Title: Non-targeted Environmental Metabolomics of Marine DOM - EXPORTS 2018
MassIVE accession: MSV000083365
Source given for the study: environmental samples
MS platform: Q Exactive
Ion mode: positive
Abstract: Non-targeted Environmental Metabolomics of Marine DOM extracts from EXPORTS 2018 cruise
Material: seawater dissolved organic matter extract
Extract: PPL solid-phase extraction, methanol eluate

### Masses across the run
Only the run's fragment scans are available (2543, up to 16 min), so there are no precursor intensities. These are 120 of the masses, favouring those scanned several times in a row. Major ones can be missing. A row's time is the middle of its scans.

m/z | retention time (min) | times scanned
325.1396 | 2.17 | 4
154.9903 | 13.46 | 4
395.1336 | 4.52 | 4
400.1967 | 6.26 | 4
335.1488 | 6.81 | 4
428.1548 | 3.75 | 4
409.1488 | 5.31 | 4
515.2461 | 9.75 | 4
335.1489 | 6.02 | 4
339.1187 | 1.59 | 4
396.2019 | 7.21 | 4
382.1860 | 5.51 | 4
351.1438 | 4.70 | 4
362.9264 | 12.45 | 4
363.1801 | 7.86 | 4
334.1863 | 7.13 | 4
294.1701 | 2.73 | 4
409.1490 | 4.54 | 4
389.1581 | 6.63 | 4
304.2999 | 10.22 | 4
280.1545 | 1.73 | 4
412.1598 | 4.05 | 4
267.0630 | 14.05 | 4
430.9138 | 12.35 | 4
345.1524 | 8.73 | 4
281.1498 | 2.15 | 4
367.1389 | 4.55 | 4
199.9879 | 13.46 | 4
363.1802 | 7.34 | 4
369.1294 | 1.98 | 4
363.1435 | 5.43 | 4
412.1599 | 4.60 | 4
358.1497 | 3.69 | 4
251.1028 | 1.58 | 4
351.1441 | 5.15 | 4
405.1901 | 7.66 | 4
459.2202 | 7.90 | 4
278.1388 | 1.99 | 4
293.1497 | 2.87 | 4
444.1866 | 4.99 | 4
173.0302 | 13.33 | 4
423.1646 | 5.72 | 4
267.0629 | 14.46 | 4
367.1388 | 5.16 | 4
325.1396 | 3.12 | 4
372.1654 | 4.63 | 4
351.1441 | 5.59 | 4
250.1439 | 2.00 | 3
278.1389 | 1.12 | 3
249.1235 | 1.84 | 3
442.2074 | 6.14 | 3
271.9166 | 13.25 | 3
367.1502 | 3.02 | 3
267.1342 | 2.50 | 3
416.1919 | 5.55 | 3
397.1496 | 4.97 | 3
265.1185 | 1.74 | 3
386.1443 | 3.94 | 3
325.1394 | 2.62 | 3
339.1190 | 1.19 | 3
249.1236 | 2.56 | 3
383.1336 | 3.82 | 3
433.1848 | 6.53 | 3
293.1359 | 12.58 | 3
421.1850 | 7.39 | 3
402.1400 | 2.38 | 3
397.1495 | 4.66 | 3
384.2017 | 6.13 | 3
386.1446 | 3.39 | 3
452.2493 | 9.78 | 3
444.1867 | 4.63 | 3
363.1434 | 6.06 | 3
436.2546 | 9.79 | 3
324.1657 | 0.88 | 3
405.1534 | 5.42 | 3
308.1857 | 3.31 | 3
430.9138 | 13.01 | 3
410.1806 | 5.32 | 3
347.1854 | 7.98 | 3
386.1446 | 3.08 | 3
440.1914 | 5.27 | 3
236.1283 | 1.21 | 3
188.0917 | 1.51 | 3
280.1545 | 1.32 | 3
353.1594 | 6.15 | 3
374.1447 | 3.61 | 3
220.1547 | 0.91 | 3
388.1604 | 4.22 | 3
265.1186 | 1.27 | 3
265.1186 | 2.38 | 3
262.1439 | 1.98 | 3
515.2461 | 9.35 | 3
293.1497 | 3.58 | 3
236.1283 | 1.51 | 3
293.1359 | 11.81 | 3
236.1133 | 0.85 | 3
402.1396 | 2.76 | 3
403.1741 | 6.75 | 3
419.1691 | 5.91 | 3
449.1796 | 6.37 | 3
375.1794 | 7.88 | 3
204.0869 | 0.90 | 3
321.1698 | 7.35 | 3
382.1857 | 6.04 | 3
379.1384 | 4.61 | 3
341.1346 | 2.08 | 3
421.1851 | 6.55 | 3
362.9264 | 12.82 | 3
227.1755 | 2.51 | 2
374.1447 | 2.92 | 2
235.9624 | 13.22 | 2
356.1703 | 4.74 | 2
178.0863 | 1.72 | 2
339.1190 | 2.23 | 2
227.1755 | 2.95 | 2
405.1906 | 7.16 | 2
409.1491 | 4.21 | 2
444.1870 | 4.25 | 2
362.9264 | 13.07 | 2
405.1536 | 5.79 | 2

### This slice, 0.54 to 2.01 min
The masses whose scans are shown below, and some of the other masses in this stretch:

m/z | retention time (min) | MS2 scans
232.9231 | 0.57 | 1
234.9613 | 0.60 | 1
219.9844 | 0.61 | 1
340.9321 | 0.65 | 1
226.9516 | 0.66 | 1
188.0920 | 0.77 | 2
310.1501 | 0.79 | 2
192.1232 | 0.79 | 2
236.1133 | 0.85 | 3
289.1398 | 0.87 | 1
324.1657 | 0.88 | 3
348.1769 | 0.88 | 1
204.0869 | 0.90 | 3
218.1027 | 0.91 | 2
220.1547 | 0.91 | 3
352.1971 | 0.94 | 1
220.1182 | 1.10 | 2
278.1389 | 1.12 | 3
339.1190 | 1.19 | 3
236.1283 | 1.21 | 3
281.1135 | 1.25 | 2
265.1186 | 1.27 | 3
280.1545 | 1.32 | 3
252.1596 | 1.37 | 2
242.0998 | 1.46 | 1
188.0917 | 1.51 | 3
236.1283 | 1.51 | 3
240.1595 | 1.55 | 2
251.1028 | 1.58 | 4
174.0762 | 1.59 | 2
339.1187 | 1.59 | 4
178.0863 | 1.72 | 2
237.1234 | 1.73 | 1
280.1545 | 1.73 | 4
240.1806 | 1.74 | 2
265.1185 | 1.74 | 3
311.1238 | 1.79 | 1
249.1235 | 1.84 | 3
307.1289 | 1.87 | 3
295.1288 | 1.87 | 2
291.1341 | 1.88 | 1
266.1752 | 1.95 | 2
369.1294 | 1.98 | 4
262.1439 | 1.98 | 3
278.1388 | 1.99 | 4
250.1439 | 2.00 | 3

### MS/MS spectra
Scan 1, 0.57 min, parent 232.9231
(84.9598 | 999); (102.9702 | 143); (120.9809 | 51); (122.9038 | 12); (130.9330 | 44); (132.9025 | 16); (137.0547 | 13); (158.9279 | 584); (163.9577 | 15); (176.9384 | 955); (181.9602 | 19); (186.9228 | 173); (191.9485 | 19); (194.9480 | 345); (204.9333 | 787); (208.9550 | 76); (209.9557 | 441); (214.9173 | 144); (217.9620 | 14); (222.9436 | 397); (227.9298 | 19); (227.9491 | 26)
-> Reads as inorganic or metal-containing ion. Confidence 0.80.

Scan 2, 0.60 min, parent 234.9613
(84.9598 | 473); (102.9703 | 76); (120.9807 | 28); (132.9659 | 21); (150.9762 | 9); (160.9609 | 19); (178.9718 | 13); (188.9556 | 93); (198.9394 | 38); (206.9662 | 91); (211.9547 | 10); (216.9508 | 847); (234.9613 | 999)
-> Reads as inorganic or metal-containing ion. Confidence 0.80.

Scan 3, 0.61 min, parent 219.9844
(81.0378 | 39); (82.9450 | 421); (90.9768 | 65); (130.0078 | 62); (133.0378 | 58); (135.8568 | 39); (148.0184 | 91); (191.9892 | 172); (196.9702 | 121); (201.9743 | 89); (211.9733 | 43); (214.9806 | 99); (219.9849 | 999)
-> Reads as inorganic or metal-containing ion. Confidence 0.80.

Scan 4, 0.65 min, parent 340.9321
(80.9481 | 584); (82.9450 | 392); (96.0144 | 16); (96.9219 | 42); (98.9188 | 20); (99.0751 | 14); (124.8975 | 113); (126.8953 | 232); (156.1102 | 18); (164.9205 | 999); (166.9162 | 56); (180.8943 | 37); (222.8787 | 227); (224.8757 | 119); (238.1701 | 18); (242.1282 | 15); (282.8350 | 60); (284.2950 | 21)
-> Reads as inorganic or metal-containing ion. Confidence 0.80.

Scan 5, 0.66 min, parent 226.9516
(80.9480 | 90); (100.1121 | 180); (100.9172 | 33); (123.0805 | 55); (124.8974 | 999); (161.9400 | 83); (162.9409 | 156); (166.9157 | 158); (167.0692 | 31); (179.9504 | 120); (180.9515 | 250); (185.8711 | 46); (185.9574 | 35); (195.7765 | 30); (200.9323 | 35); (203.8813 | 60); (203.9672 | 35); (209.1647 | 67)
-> Reads as salt cluster ion. Confidence 0.80.

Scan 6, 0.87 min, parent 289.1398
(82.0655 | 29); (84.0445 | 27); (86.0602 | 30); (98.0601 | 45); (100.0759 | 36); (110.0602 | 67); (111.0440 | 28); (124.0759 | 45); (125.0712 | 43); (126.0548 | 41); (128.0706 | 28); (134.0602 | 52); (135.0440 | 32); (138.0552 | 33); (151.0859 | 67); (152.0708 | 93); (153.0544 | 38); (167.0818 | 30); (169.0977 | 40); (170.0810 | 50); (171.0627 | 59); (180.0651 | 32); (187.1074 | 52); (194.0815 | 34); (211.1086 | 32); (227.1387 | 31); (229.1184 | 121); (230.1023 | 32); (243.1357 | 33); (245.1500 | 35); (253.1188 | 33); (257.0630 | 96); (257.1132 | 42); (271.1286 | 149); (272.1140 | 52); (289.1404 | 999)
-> Ion formula probably C12H21N2O6+. Confidence 0.88.
Peaks: 289.1404 = precursor | 272.1140 = C12H18NO6+ (loss of NH3) | 271.1286 = C12H19N2O5+ (loss of H2O) | 257.1132 = C11H17N2O5+ (loss of CH4O) | 253.1188 = C12H17N2O4+ (loss of 2 H2O) | 245.1500 = C11H21N2O4+ (loss of CO2) | 230.1023 = C10H16NO5+ (loss of C2H5NO) | 229.1184 = C10H17N2O4+ (loss of C2H4O2) | 227.1387 = C11H19N2O3+ (loss of CH2O3) | 211.1086 = C10H15N2O3+ (loss of C2H6O3) | 194.0815 = C10H12NO3+ | 187.1074 = C8H15N2O3+ | 180.0651 = C9H10NO3+ | 170.0810 = C8H12NO3+ | 169.0977 = C8H13N2O2+ | 167.0818 = C8H11N2O2+ | 153.0544 = C8H9O3+ | 152.0708 = C8H10NO2+ | 151.0859 = C8H11N2O+ | 138.0552 = C7H8NO2+ | 135.0440 = C8H7O2+ | 134.0602 = C8H8NO+ | 128.0706 = C6H10NO2+ | 126.0548 = C6H8NO2+ | 125.0712 = C6H9N2O+ | 124.0759 = C7H10NO+ | 111.0440 = C6H7O2+ | 110.0602 = C6H8NO+ | 100.0759 = C5H10NO+ | 98.0601 = C5H8NO+ | 86.0602 = C4H8NO+ | 84.0445 = C4H6NO+ | 82.0655 = C5H8N+

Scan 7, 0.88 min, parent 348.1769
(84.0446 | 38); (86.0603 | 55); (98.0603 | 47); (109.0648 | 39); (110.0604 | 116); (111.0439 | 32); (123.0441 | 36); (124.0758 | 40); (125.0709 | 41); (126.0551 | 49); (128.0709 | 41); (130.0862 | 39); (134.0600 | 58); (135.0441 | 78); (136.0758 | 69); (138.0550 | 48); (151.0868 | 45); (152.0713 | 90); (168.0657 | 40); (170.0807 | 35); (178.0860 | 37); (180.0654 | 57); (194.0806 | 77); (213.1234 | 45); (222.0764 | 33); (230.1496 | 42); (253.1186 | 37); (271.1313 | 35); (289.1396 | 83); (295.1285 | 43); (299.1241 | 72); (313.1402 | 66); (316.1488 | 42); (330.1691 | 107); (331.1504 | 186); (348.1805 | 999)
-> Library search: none. No confident formula. Losses from the precursor: NH3 to 331.1504, H2O + NH3 to 313.1402. Fragments with one fitting formula: 168.0657 C8H10NO3+, 152.0713 C8H10NO2+, 151.0868 C8H11N2O+, 138.0550 C7H8NO2+, 136.0758 C8H10NO+, 130.0862 C6H12NO2+, 128.0709 C6H10NO2+, 126.0551 C6H8NO2+, 125.0709 C6H9N2O+, 124.0758 C7H10NO+, 123.0441 C7H7O2+, 111.0439 C6H7O2+, 110.0604 C6H8NO+, 109.0648 C7H9O+, 98.0603 C5H8NO+, 86.0603 C4H8NO+, 84.0446 C4H6NO+. Often a marker: 136.0758 (tyrosine immonium), 84.0446 (glutamate or glutamine fragment); isomers are possible.

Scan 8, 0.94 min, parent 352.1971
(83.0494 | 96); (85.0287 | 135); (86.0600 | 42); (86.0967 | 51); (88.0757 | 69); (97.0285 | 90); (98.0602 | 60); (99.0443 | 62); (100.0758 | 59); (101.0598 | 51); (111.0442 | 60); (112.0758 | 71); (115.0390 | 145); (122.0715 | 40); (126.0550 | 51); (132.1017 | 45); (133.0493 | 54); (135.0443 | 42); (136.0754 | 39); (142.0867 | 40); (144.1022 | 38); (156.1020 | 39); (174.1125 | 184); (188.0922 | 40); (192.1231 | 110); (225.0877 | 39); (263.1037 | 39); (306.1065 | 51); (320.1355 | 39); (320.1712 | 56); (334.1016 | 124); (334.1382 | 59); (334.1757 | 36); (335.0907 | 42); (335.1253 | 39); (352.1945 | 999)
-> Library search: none. Ranked ion formulas (unconfirmed): C15H30NO8+ 0.61. If C15H30NO8+: assigned ions: 320.1712 C14H26NO7+, 192.1231 C8H18NO4+, 188.0922 C8H14NO4+, 174.1125 C8H16NO3+, 156.1020 C8H14NO2+, 135.0443 C8H7O2+, 133.0493 C5H9O4+, 115.0390 C5H7O3+, 111.0442 C6H7O2+, 101.0598 C5H9O2+, 99.0443 C5H7O2+, 97.0285 C5H5O2+, 85.0287 C4H5O2+, 83.0494 C5H7O+. Losses from the precursor: CH4O to 320.1712.

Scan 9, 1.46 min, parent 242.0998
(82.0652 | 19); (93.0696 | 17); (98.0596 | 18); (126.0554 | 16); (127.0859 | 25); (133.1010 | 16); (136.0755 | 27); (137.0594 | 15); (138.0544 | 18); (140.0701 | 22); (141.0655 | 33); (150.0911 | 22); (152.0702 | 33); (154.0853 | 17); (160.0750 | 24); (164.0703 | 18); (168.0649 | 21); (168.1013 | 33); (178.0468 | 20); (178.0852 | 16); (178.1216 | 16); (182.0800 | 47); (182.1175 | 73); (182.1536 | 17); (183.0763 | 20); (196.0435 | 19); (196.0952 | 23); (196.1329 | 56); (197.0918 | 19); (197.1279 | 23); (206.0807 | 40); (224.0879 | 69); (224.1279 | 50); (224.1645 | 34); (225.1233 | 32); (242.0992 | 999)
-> Ion formula C9H17NNaO5+; adduct and structure open. Another ion of the same compound would help confirm this.

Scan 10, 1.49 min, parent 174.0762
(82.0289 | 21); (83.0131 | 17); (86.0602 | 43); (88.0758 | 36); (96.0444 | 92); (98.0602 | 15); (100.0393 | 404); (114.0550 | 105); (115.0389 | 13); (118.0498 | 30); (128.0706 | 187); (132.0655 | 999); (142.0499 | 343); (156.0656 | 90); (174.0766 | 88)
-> Likely formula C7H11NO4 ([M+H]+, ion C7H12NO4+). Confidence 0.90.
Peaks: 174.0766 = precursor | 156.0656 = C7H10NO3+ (loss of H2O) | 142.0499 = C6H8NO3+ (loss of CH4O) | 132.0655 = C5H10NO3+ (loss of C2H2O) | 128.0706 = C6H10NO2+ (loss of CH2O2) | 114.0550 = C5H8NO2+ (loss of C2H4O2) | 100.0393 = C4H6NO2+ (loss of C3H6O2) | 96.0444 = C5H6NO+ (loss of C2H6O3) | 86.0602 = C4H8NO+ (loss of C3H4O3)

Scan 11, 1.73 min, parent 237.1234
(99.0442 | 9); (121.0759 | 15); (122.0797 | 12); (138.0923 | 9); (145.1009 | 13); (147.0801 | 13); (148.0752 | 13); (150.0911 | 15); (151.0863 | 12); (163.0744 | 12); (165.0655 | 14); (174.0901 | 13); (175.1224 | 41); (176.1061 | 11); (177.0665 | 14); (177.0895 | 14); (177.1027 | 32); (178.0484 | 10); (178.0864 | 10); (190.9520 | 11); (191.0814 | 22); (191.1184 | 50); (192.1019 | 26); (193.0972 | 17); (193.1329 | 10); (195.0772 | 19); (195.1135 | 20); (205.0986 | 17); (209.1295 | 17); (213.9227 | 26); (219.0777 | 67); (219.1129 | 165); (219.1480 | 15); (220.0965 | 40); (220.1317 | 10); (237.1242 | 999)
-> Ion formula C12H17N2O3+; adduct and structure open. Confidence 1.00.
Peaks: 237.1242 = precursor | 220.0965 = C12H14NO3+ (loss of NH3) | 219.1129 = C12H15N2O2+ (loss of H2O) | 209.1295 = C11H17N2O2+ (loss of CO) | 195.1135 = C10H15N2O2+ (loss of C2H2O) | 195.0772 = C9H11N2O3+ (loss of C3H6) | 193.1329 = C11H17N2O+ (loss of CO2) | 193.0972 = C10H13N2O2+ (loss of C2H4O) | 192.1019 = C11H14NO2+ (loss of CH3NO) | 191.1184 = C11H15N2O+ (loss of CH2O2) | 191.0814 = C10H11N2O2+ (loss of C2H6O) | 178.0864 = C10H12NO2+ (loss of C2H5NO) | 177.1027 = C10H13N2O+ (loss of C2H4O2) | 177.0665 = C9H9N2O2+ (loss of C3H8O) | 176.1061 = C11H14NO+ (loss of CH3NO2) | 175.1224 = C11H15N2+ (loss of CH2O3) | 165.0655 = C8H9N2O2+ (loss of C4H8O) | 151.0863 = C8H11N2O+ (loss of C4H6O2) | 150.0911 = C9H12NO+ (loss of C3H5NO2) | 148.0752 = C9H10NO+ (loss of C3H7NO2) | 147.0801 = C10H11O+ (loss of C2H6N2O2) | 145.1009 = C11H13+ (loss of CH4N2O3) | 138.0923 = C8H12NO+ (loss of C4H5NO2) | 121.0759 = C7H9N2+ | 99.0442 = C5H7O2+

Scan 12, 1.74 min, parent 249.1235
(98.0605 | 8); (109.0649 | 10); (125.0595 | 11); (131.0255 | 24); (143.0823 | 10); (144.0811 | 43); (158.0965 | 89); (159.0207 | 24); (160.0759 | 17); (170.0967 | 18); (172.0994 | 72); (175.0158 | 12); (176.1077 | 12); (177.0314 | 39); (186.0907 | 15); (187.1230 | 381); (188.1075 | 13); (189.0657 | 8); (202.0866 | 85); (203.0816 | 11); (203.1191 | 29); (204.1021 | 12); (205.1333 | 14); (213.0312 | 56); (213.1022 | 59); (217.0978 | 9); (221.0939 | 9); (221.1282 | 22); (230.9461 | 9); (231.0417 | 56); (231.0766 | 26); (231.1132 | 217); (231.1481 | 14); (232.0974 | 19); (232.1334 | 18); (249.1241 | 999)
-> Ion formula C13H17N2O3+; adduct and structure open. Confidence 1.00.
Peaks: 249.1241 = precursor | 232.0974 = C13H14NO3+ (loss of NH3) | 231.1132 = C13H15N2O2+ (loss of H2O) | 221.1282 = C12H17N2O2+ (loss of CO) | 213.1022 = C13H13N2O+ (loss of 2 H2O) | 202.0866 = C12H12NO2+ (loss of CH5NO) | 187.1230 = C12H15N2+ (loss of CH2O3) | 172.0994 = C11H12N2+• | 170.0967 = C12H12N+ (loss of CH5NO3) | 160.0759 = C10H10NO+ (loss of C3H7NO2) | 158.0965 = C11H12N+ (loss of C2H5NO3) | 144.0811 = C10H10N+

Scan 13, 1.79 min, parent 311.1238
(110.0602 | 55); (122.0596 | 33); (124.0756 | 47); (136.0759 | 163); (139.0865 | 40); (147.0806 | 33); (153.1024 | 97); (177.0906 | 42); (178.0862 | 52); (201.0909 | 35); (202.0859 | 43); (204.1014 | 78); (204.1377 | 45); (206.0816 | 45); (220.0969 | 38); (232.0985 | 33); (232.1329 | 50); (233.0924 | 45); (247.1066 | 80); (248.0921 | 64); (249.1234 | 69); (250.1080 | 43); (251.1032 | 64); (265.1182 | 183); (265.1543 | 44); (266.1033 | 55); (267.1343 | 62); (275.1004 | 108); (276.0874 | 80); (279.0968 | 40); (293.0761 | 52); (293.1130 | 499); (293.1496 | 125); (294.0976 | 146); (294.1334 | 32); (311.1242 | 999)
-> Likely formula C14H18N2O6 ([M+H]+, ion C14H19N2O6+). Confidence 0.70.
Peaks: 311.1242 = precursor | 294.0976 = C14H16NO6+ (loss of NH3) | 293.1130 = C14H17N2O5+ (loss of H2O) | 279.0968 = C13H15N2O5+ (loss of CH4O) | 276.0874 = C14H14NO5+ (loss of H2O + NH3) | 267.1343 = C13H19N2O4+ (loss of CO2) | 266.1033 = C13H16NO5+ (loss of CH3NO) | 265.1182 = C13H17N2O4+ (loss of CH2O2) | 251.1032 = C12H15N2O4+ (loss of C2H4O2) | 250.1080 = C13H16NO4+ (loss of CH3NO2) | 249.1234 = C13H17N2O3+ (loss of CH2O3) | 248.0921 = C13H14NO4+ (loss of CH5NO2) | 233.0924 = C12H13N2O3+ (loss of C2H6O3) | 220.0969 = C12H14NO3+ (loss of C2H5NO3) | 206.0816 = C11H12NO3+ | 204.1377 = C13H18NO+ | 204.1014 = C12H14NO2+ | 202.0859 = C12H12NO2+ | 201.0909 = C13H13O2+ | 178.0862 = C10H12NO2+ | 177.0906 = C11H13O2+ | 153.1024 = C8H13N2O+ | 147.0806 = C10H11O+ | 139.0865 = C7H11N2O+ | 136.0759 = C8H10NO+ | 124.0756 = C7H10NO+ | 122.0596 = C7H8NO+ | 110.0602 = C6H8NO+

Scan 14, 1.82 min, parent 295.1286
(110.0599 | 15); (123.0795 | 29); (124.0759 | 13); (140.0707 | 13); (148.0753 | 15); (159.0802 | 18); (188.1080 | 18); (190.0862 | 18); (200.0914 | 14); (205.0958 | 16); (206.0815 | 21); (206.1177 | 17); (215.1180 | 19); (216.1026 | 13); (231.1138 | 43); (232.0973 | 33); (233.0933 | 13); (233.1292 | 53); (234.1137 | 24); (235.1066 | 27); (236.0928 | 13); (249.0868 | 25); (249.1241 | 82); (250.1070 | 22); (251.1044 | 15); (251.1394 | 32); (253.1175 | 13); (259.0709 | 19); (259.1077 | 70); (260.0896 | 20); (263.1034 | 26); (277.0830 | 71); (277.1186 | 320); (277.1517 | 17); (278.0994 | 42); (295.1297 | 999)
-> Ion formula C14H19N2O5+; adduct and structure open. Confidence 1.00.
Peaks: 295.1297 = precursor | 277.1186 = C14H17N2O4+ (loss of H2O) | 263.1034 = C13H15N2O4+ (loss of CH4O) | 259.1077 = C14H15N2O3+ (loss of 2 H2O) | 253.1175 = C12H17N2O4+ (loss of C2H2O) | 251.1394 = C13H19N2O3+ (loss of CO2) | 250.1070 = C13H16NO4+ (loss of CH3NO) | 249.1241 = C13H17N2O3+ (loss of CH2O2) | 249.0868 = C12H13N2O4+ (loss of C2H6O) | 233.1292 = C13H17N2O2+ (loss of CH2O3) | 232.0973 = C13H14NO3+ (loss of CH5NO2) | 231.1138 = C13H15N2O2+ (loss of CH2O2 + H2O) | 215.1180 = C13H15N2O+ (loss of CH4O4) | 206.1177 = C12H16NO2+ (loss of C2H3NO3) | 206.0815 = C11H12NO3+ (loss of C3H7NO2) | 200.0914 = C9H14NO4+ (loss of C5H5NO) | 190.0862 = C11H12NO2+ | 188.1080 = C12H14NO+ | 159.0802 = C11H11O+ | 148.0753 = C9H10NO+ | 124.0759 = C7H10NO+ | 110.0599 = C6H8NO+

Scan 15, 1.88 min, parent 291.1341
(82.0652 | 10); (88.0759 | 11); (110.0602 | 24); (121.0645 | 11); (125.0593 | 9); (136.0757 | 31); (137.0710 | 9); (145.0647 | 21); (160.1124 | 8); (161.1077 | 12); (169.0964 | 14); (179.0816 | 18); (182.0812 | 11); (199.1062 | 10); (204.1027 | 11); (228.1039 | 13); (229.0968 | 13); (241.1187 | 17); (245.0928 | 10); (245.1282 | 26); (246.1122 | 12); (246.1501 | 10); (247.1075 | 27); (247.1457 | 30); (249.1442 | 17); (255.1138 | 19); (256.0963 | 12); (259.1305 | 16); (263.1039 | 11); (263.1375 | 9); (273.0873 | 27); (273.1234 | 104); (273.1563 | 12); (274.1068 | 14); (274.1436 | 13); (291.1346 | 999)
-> Ion formula C15H19N2O4+; adduct and structure open. Confidence 0.94.
Peaks: 291.1346 = precursor | 274.1068 = C15H16NO4+ (loss of NH3) | 273.1234 = C15H17N2O3+ (loss of H2O) | 256.0963 = C15H14NO3+ (loss of H2O + NH3) | 255.1138 = C15H15N2O2+ (loss of 2 H2O) | 247.1075 = C13H15N2O3+ (loss of C2H4O) | 246.1122 = C14H16NO3+ (loss of CH3NO) | 245.1282 = C14H17N2O2+ (loss of CH2O2) | 245.0928 = C13H13N2O3+ (loss of C2H6O) | 241.1187 = C11H17N2O4+ (loss of C4H2) | 229.0968 = C13H13N2O2+ (loss of C2H6O2) | 204.1027 = C12H14NO2+ (loss of C3H5NO2) | 182.0812 = C9H12NO3+ | 179.0816 = C9H11N2O2+ | 169.0964 = C8H13N2O2+ | 161.1077 = C10H13N2+ | 160.1124 = C11H14N+ | 145.0647 = C10H9O+ | 137.0710 = C7H9N2O+ | 136.0757 = C8H10NO+ | 125.0593 = C7H9O2+ | 121.0645 = C8H9O+ | 110.0602 = C6H8NO+ | 88.0759 = C4H10NO+ | 82.0652 = C5H8N+

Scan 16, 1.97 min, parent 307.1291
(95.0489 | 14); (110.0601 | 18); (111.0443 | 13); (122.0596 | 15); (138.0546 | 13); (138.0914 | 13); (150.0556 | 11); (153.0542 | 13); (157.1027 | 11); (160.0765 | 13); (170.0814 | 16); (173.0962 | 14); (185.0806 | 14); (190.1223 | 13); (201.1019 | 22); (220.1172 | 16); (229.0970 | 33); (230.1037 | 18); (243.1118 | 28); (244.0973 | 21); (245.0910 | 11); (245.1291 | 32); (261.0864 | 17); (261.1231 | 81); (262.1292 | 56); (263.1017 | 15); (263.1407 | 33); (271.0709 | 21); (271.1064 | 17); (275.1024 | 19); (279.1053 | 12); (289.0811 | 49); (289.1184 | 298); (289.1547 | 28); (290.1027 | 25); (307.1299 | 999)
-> Ion formula C15H19N2O5+; adduct and structure open. Confidence 1.00.
Peaks: 307.1299 = precursor | 290.1027 = C15H16NO5+ (loss of NH3) | 289.1184 = C15H17N2O4+ (loss of H2O) | 275.1024 = C14H15N2O4+ (loss of CH4O) | 263.1017 = C13H15N2O4+ (loss of C2H4O) | 261.1231 = C14H17N2O3+ (loss of CH2O2) | 261.0864 = C13H13N2O4+ (loss of C2H6O) | 245.1291 = C14H17N2O2+ (loss of CH2O3) | 244.0973 = C14H14NO3+ (loss of CH5NO2) | 229.0970 = C13H13N2O2+ (loss of C2H6O3) | 201.1019 = C12H13N2O+ | 190.1223 = C12H16NO+ | 185.0806 = C9H13O4+ | 173.0962 = C12H13O+ | 170.0814 = C8H12NO3+ | 160.0765 = C10H10NO+ | 153.0542 = C8H9O3+ | 138.0914 = C8H12NO+ | 138.0546 = C7H8NO2+ | 122.0596 = C7H8NO+ | 111.0443 = C6H7O2+ | 110.0601 = C6H8NO+ | 95.0489 = C6H7O+

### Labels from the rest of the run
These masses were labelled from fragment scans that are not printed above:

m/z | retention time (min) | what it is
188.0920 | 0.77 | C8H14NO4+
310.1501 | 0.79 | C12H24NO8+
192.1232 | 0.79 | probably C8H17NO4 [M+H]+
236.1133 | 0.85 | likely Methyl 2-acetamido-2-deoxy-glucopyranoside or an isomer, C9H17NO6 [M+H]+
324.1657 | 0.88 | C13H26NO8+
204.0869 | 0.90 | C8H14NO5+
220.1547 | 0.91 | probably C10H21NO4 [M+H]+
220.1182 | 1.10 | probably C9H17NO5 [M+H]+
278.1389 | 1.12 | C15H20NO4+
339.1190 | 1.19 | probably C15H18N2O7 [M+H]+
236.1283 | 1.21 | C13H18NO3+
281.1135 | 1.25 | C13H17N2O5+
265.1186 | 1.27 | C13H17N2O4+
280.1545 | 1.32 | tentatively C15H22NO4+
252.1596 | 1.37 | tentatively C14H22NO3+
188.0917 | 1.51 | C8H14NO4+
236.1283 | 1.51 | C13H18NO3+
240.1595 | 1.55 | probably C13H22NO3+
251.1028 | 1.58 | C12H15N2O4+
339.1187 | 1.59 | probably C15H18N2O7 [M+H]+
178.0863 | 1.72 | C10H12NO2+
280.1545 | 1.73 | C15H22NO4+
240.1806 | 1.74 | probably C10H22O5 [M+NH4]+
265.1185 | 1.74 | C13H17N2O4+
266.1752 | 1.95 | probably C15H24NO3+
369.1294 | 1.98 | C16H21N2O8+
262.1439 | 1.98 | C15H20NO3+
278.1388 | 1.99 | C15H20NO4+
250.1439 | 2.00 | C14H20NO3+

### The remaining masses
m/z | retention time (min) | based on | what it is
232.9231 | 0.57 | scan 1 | probably an inorganic or metal-containing ion
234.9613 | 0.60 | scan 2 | probably an inorganic or metal-containing ion
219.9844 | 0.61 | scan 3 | probably an inorganic or metal-containing ion
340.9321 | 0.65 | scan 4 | probably an inorganic or metal-containing ion
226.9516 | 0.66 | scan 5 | probably a salt cluster ion
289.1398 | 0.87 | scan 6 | tentatively C12H21N2O6+
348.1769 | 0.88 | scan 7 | not assigned
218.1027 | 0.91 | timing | probably [M+H-H2O]+ of the molecule that gives 236.1133 (likely Methyl 2-acetamido-2-deoxy-glucopyranoside or an isomer)
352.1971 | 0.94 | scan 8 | not assigned
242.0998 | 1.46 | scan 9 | probably C9H17NNaO5+
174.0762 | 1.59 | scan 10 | probably C7H11NO4 [M+H]+
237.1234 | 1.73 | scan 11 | C12H17N2O3+
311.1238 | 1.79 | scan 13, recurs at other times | probably C14H18N2O6 [M+H]+ (perhaps background, or a peak's tail)
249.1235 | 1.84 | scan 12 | C13H17N2O3+
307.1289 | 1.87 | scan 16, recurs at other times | C15H19N2O5+ (perhaps background, or a peak's tail)
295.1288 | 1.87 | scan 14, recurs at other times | C14H19N2O5+ (perhaps background, or a peak's tail)
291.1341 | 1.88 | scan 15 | C15H19N2O4+

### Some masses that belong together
- At 0.85 min, 2 masses probably come from one molecule, likely Methyl 2-acetamido-2-deoxy-glucopyranoside or an isomer (C9H17NO6): 236.1133 [M+H]+ and 218.1027 [M+H-H2O]+.